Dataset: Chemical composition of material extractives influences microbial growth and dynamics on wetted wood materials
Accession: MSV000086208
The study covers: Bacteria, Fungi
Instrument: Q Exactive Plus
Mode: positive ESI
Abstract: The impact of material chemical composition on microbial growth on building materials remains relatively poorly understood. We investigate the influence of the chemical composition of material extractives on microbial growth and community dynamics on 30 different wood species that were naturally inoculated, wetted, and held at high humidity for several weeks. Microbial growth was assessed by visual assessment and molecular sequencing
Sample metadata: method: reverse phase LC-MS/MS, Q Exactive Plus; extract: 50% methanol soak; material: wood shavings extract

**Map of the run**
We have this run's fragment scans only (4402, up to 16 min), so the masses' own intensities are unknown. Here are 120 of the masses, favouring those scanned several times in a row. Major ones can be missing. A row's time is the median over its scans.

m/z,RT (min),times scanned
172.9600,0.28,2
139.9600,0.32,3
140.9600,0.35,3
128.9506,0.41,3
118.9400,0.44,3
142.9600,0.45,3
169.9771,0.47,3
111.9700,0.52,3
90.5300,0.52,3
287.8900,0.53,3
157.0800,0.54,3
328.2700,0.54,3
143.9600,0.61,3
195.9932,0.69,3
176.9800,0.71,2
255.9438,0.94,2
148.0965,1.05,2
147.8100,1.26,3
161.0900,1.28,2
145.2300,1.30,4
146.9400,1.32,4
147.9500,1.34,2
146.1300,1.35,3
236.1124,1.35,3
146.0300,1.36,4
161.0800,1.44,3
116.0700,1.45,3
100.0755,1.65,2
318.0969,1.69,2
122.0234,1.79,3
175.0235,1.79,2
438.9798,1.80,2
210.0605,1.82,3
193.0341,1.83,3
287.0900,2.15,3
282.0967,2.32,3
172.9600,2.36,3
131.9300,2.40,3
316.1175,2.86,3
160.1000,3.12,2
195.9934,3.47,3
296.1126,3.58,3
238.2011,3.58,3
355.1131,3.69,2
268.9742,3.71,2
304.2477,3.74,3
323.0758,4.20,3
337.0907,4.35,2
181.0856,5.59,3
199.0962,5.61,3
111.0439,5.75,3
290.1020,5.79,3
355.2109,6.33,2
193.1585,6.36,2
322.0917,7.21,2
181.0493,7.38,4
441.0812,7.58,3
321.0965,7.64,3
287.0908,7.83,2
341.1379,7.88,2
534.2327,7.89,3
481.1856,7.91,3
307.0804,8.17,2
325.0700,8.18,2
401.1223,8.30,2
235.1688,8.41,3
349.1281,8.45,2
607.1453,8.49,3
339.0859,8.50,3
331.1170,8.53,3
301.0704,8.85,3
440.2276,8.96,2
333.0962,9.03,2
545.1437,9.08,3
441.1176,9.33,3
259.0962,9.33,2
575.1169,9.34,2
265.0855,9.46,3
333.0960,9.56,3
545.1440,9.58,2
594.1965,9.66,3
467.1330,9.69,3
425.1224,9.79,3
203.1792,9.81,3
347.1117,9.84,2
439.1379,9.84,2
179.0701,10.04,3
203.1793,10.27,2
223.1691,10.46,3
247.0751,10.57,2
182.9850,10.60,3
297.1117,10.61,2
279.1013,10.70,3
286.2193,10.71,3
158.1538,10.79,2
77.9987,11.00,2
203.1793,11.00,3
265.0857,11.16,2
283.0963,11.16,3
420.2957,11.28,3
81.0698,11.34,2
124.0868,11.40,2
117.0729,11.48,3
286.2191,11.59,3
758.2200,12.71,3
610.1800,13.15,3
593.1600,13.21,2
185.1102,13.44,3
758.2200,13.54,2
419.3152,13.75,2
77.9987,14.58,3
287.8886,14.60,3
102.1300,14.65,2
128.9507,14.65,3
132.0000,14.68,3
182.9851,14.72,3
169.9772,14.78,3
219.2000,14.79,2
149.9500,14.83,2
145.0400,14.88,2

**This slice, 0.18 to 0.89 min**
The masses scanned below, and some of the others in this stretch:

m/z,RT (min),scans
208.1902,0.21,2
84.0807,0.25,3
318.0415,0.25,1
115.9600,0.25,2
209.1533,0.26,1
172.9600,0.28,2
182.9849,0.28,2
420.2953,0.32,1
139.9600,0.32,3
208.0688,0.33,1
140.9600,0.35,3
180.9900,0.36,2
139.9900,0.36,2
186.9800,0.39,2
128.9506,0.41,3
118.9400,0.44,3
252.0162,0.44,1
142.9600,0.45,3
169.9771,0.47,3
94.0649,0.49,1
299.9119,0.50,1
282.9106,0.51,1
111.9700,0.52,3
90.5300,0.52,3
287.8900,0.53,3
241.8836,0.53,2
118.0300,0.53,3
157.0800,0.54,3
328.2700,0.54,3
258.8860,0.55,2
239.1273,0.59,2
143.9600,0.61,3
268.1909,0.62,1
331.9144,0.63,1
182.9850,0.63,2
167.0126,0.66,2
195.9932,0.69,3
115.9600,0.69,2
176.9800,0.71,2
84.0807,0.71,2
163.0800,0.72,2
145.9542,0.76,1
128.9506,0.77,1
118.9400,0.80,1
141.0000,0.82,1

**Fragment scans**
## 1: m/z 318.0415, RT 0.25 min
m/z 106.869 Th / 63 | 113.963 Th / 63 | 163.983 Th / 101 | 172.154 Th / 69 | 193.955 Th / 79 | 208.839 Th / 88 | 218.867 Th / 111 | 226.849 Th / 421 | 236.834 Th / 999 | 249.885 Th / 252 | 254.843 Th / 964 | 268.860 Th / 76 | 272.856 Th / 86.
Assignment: Likely inorganic or metal-containing ion. Confidence 0.80.

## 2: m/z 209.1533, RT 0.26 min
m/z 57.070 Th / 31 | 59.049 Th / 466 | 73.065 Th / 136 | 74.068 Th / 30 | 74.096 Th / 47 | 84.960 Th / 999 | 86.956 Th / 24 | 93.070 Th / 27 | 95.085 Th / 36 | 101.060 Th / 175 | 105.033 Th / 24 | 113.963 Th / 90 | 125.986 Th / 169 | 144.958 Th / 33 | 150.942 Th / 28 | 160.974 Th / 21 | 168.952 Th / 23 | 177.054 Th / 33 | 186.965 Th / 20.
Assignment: Composition C13H21O2+; not identified further. Much of the strong signal is not assigned to this ion.

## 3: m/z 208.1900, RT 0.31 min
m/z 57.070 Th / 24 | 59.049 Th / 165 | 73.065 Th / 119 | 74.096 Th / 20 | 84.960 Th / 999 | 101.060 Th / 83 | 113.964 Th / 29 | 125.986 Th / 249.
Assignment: Ion formula probably C10H26NO3+. The call may need more than this one scan. Much of the strong signal is not assigned to this ion.

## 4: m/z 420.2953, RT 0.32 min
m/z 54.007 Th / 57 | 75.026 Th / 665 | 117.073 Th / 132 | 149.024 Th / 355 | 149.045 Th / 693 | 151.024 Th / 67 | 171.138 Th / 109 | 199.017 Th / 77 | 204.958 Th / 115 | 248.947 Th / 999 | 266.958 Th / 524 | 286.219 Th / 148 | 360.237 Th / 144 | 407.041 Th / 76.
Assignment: Small ions: 171.138 C10H19O2+, 149.045 C5H9O5+.

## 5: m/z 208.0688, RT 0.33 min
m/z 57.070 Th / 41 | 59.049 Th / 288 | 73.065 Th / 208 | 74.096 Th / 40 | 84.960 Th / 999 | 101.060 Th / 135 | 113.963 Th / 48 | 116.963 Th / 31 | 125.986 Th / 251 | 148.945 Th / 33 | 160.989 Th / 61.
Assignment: Small ions: 101.060 C5H9O2+, 73.065 C4H9O+, 59.049 C3H7O+.

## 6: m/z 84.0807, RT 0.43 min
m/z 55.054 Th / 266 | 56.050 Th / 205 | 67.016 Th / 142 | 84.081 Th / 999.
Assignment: Likely formula C5H9N ([M+H]+, ion C5H10N+). Confidence 0.83.
Assigned peaks:
  55.054 = C4H7+ loss of CH3N
  56.050 = C3H6N+ loss of C2H4
  84.081 = C5H10N+ precursor

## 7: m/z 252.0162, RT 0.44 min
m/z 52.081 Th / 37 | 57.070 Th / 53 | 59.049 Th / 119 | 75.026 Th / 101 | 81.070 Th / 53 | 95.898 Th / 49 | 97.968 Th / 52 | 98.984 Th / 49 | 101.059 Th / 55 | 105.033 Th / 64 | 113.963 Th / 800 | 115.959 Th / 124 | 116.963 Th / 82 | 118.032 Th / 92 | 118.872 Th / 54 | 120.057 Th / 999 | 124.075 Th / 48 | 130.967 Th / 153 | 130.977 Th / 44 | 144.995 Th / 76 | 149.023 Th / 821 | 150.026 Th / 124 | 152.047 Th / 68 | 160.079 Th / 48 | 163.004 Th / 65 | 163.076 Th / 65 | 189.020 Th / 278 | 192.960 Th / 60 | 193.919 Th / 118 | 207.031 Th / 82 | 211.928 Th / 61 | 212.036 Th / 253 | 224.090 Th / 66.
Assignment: Small ions: 101.059 C5H9O2+, 59.049 C3H7O+, 57.070 C4H9+.

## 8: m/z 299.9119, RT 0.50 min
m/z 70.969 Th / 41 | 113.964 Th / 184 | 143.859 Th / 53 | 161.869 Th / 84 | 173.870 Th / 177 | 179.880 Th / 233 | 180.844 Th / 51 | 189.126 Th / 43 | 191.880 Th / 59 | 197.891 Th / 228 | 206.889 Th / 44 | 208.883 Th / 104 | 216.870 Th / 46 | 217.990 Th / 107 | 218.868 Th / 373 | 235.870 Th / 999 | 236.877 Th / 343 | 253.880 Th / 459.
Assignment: Likely inorganic or metal-containing ion. Confidence 0.80.

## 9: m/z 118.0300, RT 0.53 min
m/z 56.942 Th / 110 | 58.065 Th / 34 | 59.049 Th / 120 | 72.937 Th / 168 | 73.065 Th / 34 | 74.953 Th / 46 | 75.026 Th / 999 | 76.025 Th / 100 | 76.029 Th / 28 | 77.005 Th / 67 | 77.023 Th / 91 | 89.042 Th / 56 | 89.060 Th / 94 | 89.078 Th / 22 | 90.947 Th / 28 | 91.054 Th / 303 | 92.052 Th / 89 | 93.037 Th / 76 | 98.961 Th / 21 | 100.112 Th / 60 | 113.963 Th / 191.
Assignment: Ion formula probably C4H8NOS+. Confidence 0.84.
Assigned peaks:
  59.049 = C3H7O+ loss of CHNS
  75.026 = C3H7S+ loss of HNCO
  77.005 = C2H5OS+ loss of C2H3N

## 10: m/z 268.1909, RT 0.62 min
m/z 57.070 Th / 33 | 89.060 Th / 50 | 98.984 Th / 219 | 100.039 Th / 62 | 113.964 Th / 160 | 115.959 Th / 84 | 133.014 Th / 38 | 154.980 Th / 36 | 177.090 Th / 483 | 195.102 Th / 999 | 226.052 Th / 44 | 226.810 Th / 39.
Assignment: Composition C15H26NO3+; not identified further. Confidence 0.99.
Assigned peaks:
  195.102 = C11H15O3+ loss of C4H11N

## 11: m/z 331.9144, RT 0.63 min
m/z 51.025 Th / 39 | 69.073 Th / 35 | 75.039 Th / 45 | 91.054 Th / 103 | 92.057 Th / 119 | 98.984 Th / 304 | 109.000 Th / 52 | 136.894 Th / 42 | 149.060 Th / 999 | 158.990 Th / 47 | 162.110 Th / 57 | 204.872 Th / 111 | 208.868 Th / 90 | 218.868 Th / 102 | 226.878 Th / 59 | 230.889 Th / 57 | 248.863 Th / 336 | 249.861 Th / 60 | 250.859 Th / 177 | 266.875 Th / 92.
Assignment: Likely inorganic or metal-containing ion. Confidence 0.80.

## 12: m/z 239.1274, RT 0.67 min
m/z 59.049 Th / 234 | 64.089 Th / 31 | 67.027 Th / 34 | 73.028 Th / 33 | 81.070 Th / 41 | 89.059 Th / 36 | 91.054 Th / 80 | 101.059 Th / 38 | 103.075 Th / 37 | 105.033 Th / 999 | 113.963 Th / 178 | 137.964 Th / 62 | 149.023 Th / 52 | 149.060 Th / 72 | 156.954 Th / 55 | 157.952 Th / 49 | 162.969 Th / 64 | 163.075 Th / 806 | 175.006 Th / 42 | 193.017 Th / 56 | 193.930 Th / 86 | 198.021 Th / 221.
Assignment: Likely formula C13H18O4 ([M+H]+, ion C13H19O4+). Confidence 0.95.
Assigned peaks:
  59.049 = C3H7O+
  81.070 = C6H9+
  91.054 = C7H7+
  105.033 = C7H5O+
  149.060 = C9H9O2+ loss of C4H10O2
  163.075 = C10H11O2+ loss of C3H8O2
Chance of each structure for C13H18O4 [M+H]+:
  2-[2-(2-methoxyethoxy)ethoxy]-1-phenylethanone, COCCOCCOCC(=O)c1ccccc1, p=0.14
  1-(2-hydroxypropoxy)propan-2-yl benzoate, CC(O)COCC(C)OC(=O)c1ccccc1, p=0.09
  none of these, p=0.77

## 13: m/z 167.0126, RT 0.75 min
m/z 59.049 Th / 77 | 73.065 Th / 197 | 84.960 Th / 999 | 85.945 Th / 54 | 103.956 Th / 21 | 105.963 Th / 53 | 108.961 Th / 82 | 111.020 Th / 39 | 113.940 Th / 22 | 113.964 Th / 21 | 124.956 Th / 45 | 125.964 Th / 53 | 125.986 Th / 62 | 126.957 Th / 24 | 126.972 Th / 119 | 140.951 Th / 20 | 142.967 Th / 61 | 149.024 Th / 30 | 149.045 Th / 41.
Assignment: Small ions: 59.049 C3H7O+.

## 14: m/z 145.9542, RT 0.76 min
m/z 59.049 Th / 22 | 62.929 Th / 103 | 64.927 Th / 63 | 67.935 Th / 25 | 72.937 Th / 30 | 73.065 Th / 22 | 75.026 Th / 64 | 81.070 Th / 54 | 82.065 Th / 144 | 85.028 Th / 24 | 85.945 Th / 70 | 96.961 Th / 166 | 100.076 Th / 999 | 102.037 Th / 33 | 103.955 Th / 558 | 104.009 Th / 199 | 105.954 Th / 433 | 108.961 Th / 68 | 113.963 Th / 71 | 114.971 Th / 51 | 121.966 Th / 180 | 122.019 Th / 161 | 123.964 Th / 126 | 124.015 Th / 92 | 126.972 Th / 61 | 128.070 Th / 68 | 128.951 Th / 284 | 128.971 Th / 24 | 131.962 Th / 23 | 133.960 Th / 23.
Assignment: Likely inorganic or metal-containing ion. Confidence 0.80.

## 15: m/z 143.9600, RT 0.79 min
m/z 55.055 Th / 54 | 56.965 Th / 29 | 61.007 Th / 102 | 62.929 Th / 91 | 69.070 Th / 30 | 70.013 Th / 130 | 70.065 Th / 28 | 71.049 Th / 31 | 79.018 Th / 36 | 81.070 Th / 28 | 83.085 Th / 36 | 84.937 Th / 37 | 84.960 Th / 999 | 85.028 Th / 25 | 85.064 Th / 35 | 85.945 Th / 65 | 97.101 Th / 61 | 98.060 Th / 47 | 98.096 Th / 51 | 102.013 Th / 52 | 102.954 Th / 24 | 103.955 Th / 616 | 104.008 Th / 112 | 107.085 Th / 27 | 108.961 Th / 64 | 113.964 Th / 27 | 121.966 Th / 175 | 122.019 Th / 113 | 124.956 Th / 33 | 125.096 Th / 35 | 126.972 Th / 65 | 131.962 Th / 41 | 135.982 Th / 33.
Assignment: No confident match or formula.

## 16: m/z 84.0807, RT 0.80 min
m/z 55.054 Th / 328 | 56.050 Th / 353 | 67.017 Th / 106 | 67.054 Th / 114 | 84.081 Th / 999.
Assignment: Composition C5H10N+; not identified further. Confidence 1.00.
Assigned peaks:
  55.054 = C4H7+ loss of CH3N
  56.050 = C3H6N+ loss of C2H4
  67.054 = C5H7+ loss of NH3
  84.081 = C5H10N+ precursor

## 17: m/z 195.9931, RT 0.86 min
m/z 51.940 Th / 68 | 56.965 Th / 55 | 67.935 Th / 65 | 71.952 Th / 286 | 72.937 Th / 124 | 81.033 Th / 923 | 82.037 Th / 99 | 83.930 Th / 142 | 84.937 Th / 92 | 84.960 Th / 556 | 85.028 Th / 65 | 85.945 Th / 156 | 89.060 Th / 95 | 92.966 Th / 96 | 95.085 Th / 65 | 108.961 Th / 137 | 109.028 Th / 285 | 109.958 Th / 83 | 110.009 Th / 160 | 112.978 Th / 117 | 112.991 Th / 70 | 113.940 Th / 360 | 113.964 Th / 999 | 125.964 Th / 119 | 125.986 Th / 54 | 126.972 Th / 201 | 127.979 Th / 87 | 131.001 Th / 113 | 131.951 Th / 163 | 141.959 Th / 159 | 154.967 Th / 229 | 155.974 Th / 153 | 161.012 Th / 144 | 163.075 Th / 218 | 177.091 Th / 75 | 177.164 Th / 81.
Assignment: Likely inorganic or metal-containing ion. A better scan would help confirm this. Confidence 0.78.

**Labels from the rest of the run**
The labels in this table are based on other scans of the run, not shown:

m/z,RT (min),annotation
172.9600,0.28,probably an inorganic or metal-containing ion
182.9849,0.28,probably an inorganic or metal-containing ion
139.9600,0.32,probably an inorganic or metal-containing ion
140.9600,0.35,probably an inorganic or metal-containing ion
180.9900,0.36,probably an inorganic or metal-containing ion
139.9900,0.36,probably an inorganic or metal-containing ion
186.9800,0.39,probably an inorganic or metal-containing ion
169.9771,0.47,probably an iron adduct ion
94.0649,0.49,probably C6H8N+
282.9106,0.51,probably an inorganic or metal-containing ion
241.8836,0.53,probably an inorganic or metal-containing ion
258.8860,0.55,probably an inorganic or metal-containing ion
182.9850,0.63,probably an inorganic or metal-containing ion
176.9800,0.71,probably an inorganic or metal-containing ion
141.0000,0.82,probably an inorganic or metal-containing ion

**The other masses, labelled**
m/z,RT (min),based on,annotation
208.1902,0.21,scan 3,tentatively C10H26NO3+ (the spectrum may be mixed)
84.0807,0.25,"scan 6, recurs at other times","probably C5H9N [M+H]+ (perhaps background, or a peak's tail)"
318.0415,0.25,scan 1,probably an inorganic or metal-containing ion
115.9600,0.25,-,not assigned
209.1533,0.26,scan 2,probably C13H21O2+ (the spectrum may be mixed)
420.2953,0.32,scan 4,not assigned
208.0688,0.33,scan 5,not assigned
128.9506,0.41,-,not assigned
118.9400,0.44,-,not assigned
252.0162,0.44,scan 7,not assigned
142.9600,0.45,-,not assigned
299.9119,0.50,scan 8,probably an inorganic or metal-containing ion
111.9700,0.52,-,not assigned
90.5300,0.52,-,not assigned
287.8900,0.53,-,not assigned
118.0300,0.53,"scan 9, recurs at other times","tentatively C4H8NOS+ (perhaps background, or a peak's tail)"
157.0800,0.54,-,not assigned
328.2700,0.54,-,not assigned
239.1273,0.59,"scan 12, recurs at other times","probably C13H18O4 [M+H]+ (perhaps background, or a peak's tail)"
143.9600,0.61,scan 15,not assigned
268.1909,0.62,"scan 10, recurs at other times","C15H26NO3+ (perhaps background, or a peak's tail)"
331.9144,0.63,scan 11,probably an inorganic or metal-containing ion
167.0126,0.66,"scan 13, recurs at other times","not assigned (perhaps background, or a peak's tail)"
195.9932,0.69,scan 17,probably an inorganic or metal-containing ion
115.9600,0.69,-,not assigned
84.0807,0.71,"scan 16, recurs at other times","C5H10N+ (perhaps background, or a peak's tail)"
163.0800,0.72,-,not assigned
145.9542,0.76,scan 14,probably an inorganic or metal-containing ion
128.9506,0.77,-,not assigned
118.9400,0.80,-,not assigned